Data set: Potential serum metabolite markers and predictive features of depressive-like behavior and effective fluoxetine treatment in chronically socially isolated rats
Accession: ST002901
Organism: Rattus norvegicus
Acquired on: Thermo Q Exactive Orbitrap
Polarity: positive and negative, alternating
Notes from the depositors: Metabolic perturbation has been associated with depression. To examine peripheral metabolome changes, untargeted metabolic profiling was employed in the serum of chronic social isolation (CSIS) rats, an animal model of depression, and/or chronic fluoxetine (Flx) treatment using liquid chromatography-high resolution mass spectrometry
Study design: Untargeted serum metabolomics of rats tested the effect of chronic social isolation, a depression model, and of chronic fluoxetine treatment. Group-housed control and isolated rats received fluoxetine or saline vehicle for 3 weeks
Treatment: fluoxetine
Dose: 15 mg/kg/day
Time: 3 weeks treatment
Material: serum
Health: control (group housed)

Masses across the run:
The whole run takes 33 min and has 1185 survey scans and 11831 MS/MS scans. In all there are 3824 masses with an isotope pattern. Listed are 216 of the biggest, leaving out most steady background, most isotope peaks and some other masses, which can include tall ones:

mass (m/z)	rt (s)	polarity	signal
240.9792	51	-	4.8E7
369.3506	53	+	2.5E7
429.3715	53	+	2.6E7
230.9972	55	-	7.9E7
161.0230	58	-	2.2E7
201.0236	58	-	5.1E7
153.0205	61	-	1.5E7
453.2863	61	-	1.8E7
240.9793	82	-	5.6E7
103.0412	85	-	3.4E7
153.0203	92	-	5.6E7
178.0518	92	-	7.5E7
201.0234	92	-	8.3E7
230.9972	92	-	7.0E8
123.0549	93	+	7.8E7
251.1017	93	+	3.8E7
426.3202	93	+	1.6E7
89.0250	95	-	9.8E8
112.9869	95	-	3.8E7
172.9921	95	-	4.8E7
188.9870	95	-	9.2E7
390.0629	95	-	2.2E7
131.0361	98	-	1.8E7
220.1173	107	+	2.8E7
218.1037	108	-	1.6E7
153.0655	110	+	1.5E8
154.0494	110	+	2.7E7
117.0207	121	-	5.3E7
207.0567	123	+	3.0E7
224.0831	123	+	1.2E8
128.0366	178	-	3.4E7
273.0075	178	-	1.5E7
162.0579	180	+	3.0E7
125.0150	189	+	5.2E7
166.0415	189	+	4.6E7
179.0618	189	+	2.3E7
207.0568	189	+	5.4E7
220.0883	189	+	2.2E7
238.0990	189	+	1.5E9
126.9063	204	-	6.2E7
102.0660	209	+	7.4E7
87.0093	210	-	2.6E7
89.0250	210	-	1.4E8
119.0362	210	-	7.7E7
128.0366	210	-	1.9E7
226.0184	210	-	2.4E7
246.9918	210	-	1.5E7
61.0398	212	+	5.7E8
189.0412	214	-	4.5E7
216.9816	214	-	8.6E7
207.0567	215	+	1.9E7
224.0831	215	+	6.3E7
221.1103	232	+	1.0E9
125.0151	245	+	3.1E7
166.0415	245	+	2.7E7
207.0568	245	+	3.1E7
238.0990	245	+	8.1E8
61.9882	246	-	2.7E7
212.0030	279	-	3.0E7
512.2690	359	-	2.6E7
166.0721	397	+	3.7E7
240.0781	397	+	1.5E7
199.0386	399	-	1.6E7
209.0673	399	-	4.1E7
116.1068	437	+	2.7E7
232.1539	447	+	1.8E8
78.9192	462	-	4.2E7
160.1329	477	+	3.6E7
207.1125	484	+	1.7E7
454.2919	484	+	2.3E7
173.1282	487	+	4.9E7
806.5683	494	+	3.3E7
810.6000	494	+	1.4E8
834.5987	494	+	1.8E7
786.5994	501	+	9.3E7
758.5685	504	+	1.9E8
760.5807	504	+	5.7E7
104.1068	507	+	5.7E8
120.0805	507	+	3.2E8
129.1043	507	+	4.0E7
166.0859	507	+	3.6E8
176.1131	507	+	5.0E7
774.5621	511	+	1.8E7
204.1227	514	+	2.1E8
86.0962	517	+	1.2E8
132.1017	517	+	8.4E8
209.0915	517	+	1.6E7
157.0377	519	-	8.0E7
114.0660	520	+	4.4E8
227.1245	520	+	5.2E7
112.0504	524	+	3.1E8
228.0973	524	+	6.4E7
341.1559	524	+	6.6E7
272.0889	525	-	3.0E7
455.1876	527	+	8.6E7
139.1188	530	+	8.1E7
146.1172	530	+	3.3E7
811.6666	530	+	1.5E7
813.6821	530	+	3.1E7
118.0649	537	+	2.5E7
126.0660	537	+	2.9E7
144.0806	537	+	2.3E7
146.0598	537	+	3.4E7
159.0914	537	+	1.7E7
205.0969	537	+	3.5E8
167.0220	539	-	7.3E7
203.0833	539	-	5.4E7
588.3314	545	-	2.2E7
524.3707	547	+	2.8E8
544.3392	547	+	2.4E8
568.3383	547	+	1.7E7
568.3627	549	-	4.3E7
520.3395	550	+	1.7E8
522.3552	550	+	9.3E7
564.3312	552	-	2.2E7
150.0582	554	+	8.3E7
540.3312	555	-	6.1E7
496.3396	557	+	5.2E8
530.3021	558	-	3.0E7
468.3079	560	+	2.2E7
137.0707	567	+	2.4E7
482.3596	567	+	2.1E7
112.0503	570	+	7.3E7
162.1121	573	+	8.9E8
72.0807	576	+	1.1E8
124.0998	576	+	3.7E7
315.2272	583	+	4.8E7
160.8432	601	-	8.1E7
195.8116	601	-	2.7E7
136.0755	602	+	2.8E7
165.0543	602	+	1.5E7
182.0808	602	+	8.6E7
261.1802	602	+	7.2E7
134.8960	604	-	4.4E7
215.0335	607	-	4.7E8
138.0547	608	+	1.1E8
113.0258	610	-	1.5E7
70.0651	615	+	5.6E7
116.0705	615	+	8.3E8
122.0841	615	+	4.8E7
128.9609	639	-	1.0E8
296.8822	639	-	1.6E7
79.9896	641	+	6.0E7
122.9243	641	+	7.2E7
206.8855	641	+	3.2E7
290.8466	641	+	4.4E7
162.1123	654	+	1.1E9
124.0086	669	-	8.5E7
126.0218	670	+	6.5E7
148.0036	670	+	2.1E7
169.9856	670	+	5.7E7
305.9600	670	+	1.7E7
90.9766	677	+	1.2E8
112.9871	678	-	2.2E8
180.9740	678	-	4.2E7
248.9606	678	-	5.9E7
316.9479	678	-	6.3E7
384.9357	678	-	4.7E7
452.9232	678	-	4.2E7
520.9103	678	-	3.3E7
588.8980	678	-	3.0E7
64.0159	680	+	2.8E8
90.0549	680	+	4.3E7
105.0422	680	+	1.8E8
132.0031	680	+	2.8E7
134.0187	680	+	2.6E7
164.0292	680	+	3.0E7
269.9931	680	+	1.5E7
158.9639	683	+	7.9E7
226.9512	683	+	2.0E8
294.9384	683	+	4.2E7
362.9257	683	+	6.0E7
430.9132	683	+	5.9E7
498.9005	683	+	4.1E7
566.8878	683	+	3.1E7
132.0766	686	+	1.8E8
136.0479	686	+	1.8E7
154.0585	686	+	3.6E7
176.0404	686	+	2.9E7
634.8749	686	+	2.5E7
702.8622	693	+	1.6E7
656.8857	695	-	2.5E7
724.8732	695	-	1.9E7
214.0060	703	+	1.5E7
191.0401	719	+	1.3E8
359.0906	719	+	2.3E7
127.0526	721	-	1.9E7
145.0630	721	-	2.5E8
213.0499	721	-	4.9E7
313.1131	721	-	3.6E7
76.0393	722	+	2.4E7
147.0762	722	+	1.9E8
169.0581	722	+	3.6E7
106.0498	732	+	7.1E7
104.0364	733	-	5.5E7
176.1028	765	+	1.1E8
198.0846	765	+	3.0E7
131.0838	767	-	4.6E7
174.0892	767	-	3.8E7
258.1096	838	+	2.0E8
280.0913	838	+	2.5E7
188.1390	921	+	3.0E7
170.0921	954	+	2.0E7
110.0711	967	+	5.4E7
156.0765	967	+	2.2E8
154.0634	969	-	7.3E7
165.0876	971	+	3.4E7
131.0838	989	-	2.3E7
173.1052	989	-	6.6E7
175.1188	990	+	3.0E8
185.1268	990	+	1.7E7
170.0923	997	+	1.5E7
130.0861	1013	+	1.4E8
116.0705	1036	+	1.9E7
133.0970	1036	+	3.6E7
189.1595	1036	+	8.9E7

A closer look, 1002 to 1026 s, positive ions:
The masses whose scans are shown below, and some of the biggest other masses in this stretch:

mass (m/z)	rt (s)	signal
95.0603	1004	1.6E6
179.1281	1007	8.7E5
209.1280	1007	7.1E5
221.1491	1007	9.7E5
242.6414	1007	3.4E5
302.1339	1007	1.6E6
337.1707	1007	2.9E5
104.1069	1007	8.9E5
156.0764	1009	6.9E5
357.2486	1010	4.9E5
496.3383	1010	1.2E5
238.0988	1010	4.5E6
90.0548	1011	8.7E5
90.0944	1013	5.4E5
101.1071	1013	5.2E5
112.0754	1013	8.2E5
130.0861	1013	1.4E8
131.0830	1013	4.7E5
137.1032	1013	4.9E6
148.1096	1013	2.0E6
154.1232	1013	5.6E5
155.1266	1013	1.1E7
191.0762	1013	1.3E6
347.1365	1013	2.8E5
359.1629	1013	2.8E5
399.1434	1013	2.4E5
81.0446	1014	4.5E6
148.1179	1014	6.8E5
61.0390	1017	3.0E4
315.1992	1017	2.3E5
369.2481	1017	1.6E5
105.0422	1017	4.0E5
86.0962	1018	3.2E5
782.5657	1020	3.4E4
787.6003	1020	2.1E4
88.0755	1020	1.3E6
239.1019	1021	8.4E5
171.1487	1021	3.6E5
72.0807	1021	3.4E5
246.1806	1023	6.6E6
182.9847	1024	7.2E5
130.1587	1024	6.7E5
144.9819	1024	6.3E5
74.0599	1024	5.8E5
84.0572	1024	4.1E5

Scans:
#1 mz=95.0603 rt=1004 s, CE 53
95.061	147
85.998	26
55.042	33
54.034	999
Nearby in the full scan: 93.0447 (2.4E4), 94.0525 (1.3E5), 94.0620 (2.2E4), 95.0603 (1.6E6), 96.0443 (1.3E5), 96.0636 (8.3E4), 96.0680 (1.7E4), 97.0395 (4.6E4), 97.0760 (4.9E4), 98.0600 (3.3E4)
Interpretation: Composition C5H7N2+; not identified further.
Peak formulas, by exact mass:
54.034: C3H4N+ loss of C2H3N
95.061: C5H7N2+ precursor

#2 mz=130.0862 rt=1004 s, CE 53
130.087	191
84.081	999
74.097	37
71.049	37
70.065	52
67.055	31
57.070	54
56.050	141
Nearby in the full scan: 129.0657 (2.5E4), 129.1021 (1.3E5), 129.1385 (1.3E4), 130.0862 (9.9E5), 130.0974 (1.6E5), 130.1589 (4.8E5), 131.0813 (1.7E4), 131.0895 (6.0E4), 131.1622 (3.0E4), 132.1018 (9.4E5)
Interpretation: Composition C6H12NO2+; not identified further. Likely class: Carboxylic acids and derivatives.
Peak formulas, by exact mass:
56.050: C3H6N+ loss of C3H6O2
57.070: C4H9+ loss of C2H3NO2
70.065: C4H8N+ loss of C2H4O2
84.081: C5H10N+ loss of CH2O2
130.087: C6H12NO2+ precursor

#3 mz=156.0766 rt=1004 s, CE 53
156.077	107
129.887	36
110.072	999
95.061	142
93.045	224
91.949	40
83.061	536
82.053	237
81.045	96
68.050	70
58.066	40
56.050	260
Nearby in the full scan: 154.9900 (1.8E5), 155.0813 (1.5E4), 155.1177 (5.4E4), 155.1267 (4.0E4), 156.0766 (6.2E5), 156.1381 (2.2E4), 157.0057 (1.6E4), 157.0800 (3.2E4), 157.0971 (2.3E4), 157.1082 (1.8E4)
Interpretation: [M+H]+ of histidine (C6H9N3O2); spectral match. NC(Cc1cnc[nH]1)C(=O)O.
Peak formulas, by exact mass:
56.050: C3H6N+ loss of C3H4N2O2
68.050: C4H6N+ loss of C2H4N2O2
81.045: C4H5N2+ loss of C2H5NO2
83.061: C4H7N2+ loss of C2H3NO2
93.045: C5H5N2+ loss of CH5NO2
95.061: C5H7N2+ loss of CH3NO2
110.072: C5H8N3+ histidine immonium
156.077: C6H10N3O2+ precursor

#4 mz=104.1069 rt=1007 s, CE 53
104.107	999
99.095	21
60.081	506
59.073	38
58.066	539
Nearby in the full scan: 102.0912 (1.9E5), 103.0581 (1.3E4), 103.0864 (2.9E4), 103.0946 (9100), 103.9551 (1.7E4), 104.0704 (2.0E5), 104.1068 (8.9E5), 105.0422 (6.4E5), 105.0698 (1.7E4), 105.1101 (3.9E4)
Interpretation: Choline, C[N+](C)(C)CCO; C5H14NO, [M]+. No standard was run.
Ranked candidates for C5H14NO [M]+:
Choline, C[N+](C)(C)CCO 0.92
not listed 0.08
Peak formulas, by exact mass:
58.066: C3H8N+ dimethyliminium
60.081: C3H10N+ protonated trimethylamine
104.107: C5H14NO+ precursor

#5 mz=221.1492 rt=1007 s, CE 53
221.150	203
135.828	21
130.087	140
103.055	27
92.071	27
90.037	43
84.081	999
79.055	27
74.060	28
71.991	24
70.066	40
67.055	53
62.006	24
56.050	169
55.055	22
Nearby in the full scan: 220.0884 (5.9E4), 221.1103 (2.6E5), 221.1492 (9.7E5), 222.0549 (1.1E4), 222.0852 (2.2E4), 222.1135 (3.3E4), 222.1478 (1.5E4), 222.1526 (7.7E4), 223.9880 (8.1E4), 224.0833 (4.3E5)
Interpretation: Composition C9H21N2O4+; not identified further. Likely class: Carboxylic acids and derivatives.
Peak formulas, by exact mass:
56.050: C3H6N+ loss of C6H15NO4
67.055: C5H7+
70.066: C4H8N+ loss of C5H13NO4
84.081: C5H10N+ loss of C4H11NO4
130.087: C6H12NO2+ loss of C3H9NO2
221.150: C9H21N2O4+ precursor

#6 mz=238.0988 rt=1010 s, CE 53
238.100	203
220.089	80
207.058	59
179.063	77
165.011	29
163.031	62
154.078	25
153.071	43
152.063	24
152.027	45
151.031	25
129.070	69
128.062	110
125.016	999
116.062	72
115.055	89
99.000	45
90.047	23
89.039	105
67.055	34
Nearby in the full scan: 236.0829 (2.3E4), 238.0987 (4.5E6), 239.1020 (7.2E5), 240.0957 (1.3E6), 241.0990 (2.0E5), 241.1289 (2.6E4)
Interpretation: Ketamine, C13H16ClNO, [M+H]+, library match (level 2). SMILES CNC1(c2ccccc2Cl)CCCCC1=O.
Peak formulas, by exact mass:
67.055: C5H7+ loss of C8H10ClNO
89.039: C7H5+ loss of C6H12ClNO
99.000: C5H4Cl+ loss of C8H13NO
115.055: C9H7+ loss of C4H10ClNO
125.016: C7H6Cl+ chlorobenzyl
128.062: C10H8+•
129.070: C10H9+ loss of C3H8ClNO
151.031: C9H8Cl+ loss of C4H9NO
152.027: C8H7ClN+ loss of C5H10O
163.031: C10H8Cl+ loss of C3H9NO
165.011: C9H6ClO+ loss of C4H11N
238.100: C13H17ClNO+ precursor

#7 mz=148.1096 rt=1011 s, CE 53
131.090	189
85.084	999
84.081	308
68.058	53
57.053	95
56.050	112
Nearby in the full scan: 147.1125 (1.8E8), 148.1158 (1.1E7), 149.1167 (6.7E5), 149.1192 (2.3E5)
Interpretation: No confident formula. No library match. The spectrum may be mixed.

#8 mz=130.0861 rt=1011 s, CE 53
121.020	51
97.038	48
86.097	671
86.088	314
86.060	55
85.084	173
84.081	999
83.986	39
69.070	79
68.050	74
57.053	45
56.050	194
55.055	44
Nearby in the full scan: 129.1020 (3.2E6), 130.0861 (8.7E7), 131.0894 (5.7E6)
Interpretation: C6H12NO2+; most likely C6H11NO2 as [M+H]+. No structure assigned.
Ranked candidates for C6H11NO2 [M+H]+:
Pipecolic acid, O=C(O)C1CCCCN1 0.16
2-iminohexanoic acid, CCCCC(=N)C(=O)O 0.04
1-Piperidine carboxylic acid, O=C(O)N1CCCCC1 0.04
2-imino-3-methylpentanoic acid, CCC(C)C(=N)C(=O)O 0.03
not listed 0.73
Peak formulas, by exact mass:
55.055: C4H7+ loss of C2H5NO2
56.050: C3H6N+ loss of C3H6O2
68.050: C4H6N+ loss of C2H6O2
69.070: C5H9+ loss of CH3NO2
84.081: C5H10N+ loss of CH2O2
86.060: C4H8NO+ loss of C2H4O
86.097: C5H12N+ loss of CO2

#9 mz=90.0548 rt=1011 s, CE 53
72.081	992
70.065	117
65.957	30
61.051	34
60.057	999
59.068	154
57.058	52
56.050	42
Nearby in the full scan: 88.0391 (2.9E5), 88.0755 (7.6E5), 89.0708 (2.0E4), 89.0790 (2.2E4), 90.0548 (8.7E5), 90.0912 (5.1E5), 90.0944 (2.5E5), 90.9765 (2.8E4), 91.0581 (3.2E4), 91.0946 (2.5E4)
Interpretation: Composition C3H8NO2+; not identified further.

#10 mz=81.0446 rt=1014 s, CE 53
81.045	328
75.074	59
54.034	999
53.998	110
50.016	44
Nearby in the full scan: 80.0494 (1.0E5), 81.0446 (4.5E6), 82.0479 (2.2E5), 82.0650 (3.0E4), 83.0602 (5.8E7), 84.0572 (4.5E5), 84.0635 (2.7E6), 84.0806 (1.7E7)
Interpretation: C4H5N2+; most likely C4H4N2 as [M+H]+. No structure assigned.
Ranked candidates for C4H4N2 [M+H]+:
Pyrimidine, c1cncnc1 0.07
Pyrazine, c1cnccn1 0.07
Pyridazine, c1ccnnc1 0.03
not listed 0.83
Peak formulas, by exact mass:
54.034: C3H4N+ loss of HCN
81.045: C4H5N2+ precursor

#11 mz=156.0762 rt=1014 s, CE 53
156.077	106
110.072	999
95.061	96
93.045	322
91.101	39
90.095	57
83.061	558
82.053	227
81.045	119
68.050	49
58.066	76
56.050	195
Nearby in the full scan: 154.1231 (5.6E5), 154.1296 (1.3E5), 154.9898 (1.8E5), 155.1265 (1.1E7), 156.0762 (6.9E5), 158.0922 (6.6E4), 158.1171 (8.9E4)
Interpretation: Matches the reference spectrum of histidine. Formula C6H9N3O2, ion [M+H]+, structure NC(Cc1cnc[nH]1)C(=O)O.
Peak formulas, by exact mass:
56.050: C3H6N+ loss of C3H4N2O2
68.050: C4H6N+ loss of C2H4N2O2
81.045: C4H5N2+ loss of C2H5NO2
83.061: C4H7N2+ loss of C2H3NO2
93.045: C5H5N2+ loss of CH5NO2
95.061: C5H7N2+ loss of CH3NO2
110.072: C5H8N3+ histidine immonium
156.077: C6H10N3O2+ precursor

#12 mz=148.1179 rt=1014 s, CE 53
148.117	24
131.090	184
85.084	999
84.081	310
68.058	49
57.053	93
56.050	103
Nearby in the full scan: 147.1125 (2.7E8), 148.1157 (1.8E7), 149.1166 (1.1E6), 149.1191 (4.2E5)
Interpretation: No confident formula. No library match.

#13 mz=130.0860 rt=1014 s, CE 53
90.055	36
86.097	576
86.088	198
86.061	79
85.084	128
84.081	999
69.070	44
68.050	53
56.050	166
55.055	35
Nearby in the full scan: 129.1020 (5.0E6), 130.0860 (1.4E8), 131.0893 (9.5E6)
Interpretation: Composition C6H12NO2+; not identified further.
Peak formulas, by exact mass:
56.050: C3H6N+ loss of C3H6O2
68.050: C4H6N+ loss of C2H6O2
69.070: C5H9+ loss of CH3NO2
84.081: C5H10N+ loss of CH2O2
86.061: C4H8NO+ loss of C2H4O
86.097: C5H12N+ loss of CO2

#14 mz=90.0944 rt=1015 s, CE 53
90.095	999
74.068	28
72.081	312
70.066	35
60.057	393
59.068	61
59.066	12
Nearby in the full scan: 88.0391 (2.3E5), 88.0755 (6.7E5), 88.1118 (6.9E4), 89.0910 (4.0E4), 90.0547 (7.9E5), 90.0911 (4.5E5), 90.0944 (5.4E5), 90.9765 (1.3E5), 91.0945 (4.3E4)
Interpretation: No confident formula. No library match. The spectrum may be mixed.

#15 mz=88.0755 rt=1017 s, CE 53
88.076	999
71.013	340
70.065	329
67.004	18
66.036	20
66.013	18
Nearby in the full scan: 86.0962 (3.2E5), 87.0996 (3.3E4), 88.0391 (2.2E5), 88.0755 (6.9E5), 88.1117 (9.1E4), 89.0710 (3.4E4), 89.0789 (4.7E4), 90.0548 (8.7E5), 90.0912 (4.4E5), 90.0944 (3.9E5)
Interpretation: Composition C4H10NO+; not identified further. May be an in-source fragment.

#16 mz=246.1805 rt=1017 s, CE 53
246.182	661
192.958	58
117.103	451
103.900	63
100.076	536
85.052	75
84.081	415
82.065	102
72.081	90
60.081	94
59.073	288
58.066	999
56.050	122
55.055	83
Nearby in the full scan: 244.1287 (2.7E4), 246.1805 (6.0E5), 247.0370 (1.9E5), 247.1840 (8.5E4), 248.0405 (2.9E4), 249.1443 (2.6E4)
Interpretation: Tentatively C[N+](C)(C)CC(=O)NCCCCC(N)C(=O)O (C11H24N3O3, [M]+).
Ranked candidates for C11H24N3O3 [M]+:
C[N+](C)(C)CC(=O)NCCCCC(N)C(=O)O 0.62
C[N+](C)(C)CC(=O)NC(CCCCN)C(=O)O (in silico) 0.05
not listed 0.33
Peak formulas, by exact mass:
55.055: C4H7+ loss of C7H17N3O3
56.050: C3H6N+ loss of C8H18N2O3
58.066: C3H8N+ loss of C8H16N2O3
60.081: C3H10N+ loss of C8H14N2O3
72.081: C4H10N+ loss of C7H14N2O3
82.065: C5H8N+ loss of C6H16N2O3
84.081: C5H10N+ loss of C6H14N2O3
100.076: C5H10NO+ loss of C6H14N2O2
117.103: C5H13N2O+ loss of C6H11NO2
246.182: C11H24N3O3+ precursor

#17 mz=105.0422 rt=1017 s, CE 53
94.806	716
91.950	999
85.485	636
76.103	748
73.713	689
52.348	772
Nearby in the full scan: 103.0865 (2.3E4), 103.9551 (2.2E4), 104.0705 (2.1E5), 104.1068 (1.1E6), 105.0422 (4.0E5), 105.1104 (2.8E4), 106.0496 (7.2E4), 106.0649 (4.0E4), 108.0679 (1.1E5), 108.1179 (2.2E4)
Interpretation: Composition C4H6N2Na+; not identified further. This ion alone may not settle the call. Some main peaks are unassigned, so the spectrum may be mixed.

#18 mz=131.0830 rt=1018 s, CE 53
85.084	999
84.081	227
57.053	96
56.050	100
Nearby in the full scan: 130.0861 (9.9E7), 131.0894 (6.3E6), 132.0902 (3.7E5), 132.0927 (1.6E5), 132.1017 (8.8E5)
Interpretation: No confident formula. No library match. The spectrum may be mixed.

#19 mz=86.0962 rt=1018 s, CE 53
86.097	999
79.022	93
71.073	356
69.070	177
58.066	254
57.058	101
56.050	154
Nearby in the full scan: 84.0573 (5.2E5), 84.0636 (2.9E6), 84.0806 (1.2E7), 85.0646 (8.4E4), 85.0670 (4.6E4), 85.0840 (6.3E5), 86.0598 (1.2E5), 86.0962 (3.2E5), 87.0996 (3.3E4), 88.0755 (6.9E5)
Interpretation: Composition C5H12N+; not identified further.
Peak formulas, by exact mass:
56.050: C3H6N+ loss of C2H6
58.066: C3H8N+ loss of C2H4
69.070: C5H9+ loss of NH3
86.097: C5H12N+ precursor

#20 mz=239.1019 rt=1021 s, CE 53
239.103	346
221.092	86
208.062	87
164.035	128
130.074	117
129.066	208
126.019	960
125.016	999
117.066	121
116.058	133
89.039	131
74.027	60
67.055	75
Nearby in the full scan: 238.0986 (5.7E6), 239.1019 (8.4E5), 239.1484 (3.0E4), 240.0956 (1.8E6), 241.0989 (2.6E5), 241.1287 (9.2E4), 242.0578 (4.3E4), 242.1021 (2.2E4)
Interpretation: Composition C13H17ClNO+; not identified further. The selected precursor is its M+1 isotope peak.

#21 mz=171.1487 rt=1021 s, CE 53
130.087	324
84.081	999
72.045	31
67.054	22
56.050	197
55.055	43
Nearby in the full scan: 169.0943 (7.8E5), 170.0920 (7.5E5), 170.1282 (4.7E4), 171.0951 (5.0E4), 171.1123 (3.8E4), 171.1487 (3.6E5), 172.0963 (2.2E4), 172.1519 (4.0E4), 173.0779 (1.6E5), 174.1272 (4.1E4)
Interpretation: C9H19N2O+; most likely C9H18N2O as [M+H]+. No structure assigned.
Ranked candidates for C9H18N2O [M+H]+:
3-Cyclohexyl-1,1-dimethylurea, CN(C)C(=O)NC1CCCCC1 0.22
not listed 0.78
Peak formulas, by exact mass:
55.055: C4H7+ loss of C5H12N2O
56.050: C3H6N+ loss of C6H13NO
84.081: C5H10N+ loss of C4H9NO

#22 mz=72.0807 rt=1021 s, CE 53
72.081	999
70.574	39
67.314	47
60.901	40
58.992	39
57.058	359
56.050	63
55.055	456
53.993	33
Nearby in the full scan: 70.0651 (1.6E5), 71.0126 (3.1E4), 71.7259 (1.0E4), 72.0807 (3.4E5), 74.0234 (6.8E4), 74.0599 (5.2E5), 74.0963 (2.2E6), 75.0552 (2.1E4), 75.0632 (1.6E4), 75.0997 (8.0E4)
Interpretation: C4H10N+; most likely C4H9N as [M+H]+. No structure assigned.
Ranked candidates for C4H9N [M+H]+:
Pyrrolidine, C1CCNC1 0.09
butan-2-imine, CCC(C)=N 0.04
2,3-dimethylaziridine, CC1NC1C 0.04
N-methylprop-1-en-2-amine, C=C(C)NC 0.03
2,2-dimethylaziridine, CC1(C)CN1 0.03
not listed 0.77
Peak formulas, by exact mass:
55.055: C4H7+ loss of NH3
56.050: C3H6N+ loss of CH4
72.081: C4H10N+ precursor

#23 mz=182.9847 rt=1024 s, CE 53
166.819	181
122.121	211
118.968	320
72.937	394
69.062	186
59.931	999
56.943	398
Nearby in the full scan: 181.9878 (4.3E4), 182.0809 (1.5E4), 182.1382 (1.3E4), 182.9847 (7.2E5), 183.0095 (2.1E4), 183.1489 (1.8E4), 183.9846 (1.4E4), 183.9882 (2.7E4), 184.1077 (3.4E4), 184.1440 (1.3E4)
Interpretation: Reads as inorganic or metal-containing ion.

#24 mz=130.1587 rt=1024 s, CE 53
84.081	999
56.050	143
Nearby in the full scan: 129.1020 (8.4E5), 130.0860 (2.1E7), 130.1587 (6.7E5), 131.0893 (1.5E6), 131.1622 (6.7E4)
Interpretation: Best ion formula, uncertain: C8H20N+. Some main peaks are unassigned, so the spectrum may be mixed. The spectrum may be mixed.

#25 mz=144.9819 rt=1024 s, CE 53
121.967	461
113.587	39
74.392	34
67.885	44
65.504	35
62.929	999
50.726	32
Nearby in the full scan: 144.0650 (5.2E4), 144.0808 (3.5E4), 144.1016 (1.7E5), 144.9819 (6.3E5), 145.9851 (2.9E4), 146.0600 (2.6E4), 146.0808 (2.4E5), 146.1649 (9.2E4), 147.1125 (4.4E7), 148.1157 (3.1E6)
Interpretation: Reads as inorganic or metal-containing ion. This scan alone may not settle the call.

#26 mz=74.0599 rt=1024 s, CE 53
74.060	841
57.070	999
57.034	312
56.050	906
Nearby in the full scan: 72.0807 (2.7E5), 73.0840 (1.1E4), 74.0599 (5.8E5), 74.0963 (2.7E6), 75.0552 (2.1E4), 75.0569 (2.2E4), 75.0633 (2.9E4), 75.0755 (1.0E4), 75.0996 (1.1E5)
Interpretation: C3H8NO+; most likely C3H7NO as [M+H]+. No structure assigned. The spectrum may be mixed.
Ranked candidates for C3H7NO [M+H]+:
Aminoacetone, CC(=O)CN 0.51
not listed 0.49
Peak formulas, by exact mass:
56.050: C3H6N+ loss of H2O
57.034: C3H5O+ loss of NH3
74.060: C3H8NO+ precursor

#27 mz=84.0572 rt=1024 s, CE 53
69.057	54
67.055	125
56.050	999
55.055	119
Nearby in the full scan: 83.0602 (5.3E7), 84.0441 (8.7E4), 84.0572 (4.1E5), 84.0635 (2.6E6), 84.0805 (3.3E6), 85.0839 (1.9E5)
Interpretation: No confident formula. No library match. The spectrum may be mixed.

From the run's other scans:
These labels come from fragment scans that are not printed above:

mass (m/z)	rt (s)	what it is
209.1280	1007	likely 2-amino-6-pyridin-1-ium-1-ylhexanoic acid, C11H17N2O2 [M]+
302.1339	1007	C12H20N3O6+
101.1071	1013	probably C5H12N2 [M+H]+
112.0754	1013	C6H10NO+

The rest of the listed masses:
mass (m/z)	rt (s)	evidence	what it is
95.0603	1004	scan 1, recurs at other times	C5H7N2+ (perhaps background, or a peak's tail)
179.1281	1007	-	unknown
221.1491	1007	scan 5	C9H21N2O4+
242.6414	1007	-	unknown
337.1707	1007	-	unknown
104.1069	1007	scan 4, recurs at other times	Choline, C5H14NO [M]+ (perhaps background, or a peak's tail)
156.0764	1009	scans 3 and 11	putatively histidine, C6H9N3O2 [M+H]+
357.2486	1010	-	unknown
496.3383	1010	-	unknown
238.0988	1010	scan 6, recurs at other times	putatively Ketamine, C13H16ClNO [M+H]+ (perhaps background, or a peak's tail)
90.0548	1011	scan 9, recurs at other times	probably C3H8NO2+ (perhaps background, or a peak's tail)
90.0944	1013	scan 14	unknown
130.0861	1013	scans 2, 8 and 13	probably C6H11NO2 [M+H]+
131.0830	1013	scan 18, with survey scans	probably an isotope peak of 130.0861
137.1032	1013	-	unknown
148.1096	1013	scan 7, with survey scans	probably an isotope peak of 147.1125
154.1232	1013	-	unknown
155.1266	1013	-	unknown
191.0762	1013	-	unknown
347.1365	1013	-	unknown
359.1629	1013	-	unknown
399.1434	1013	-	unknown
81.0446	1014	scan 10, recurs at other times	probably C4H4N2 [M+H]+ (perhaps background, or a peak's tail)
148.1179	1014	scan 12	unknown
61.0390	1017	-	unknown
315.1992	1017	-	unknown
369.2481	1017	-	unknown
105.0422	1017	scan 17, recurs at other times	probably C4H6N2Na+ (the spectrum may be mixed) (perhaps background, or a peak's tail)
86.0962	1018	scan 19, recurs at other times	C5H12N+ (perhaps background, or a peak's tail)
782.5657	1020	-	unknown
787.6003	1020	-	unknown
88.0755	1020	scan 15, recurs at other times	probably C4H10NO+ (perhaps background, or a peak's tail)
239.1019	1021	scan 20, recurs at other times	perhaps an isotope peak of C13H17ClNO+ (perhaps background, or a peak's tail)
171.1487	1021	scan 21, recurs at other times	probably C9H18N2O [M+H]+ (perhaps background, or a peak's tail)
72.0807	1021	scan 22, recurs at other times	probably C4H9N [M+H]+ (perhaps background, or a peak's tail)
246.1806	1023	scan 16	tentatively C[N+](C)(C)CC(=O)NCCCCC(N)C(=O)O, C11H24N3O3 [M]+
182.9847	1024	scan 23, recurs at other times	probably an inorganic or metal-containing ion (perhaps background, or a peak's tail)
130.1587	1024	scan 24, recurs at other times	tentatively C8H20N+ (the spectrum may be mixed) (perhaps background, or a peak's tail)
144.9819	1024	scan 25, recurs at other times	probably an inorganic or metal-containing ion (perhaps background, or a peak's tail)
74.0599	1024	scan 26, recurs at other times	probably C3H7NO [M+H]+ (the spectrum may be mixed) (perhaps background, or a peak's tail)
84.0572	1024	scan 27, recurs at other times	unknown (perhaps background, or a peak's tail)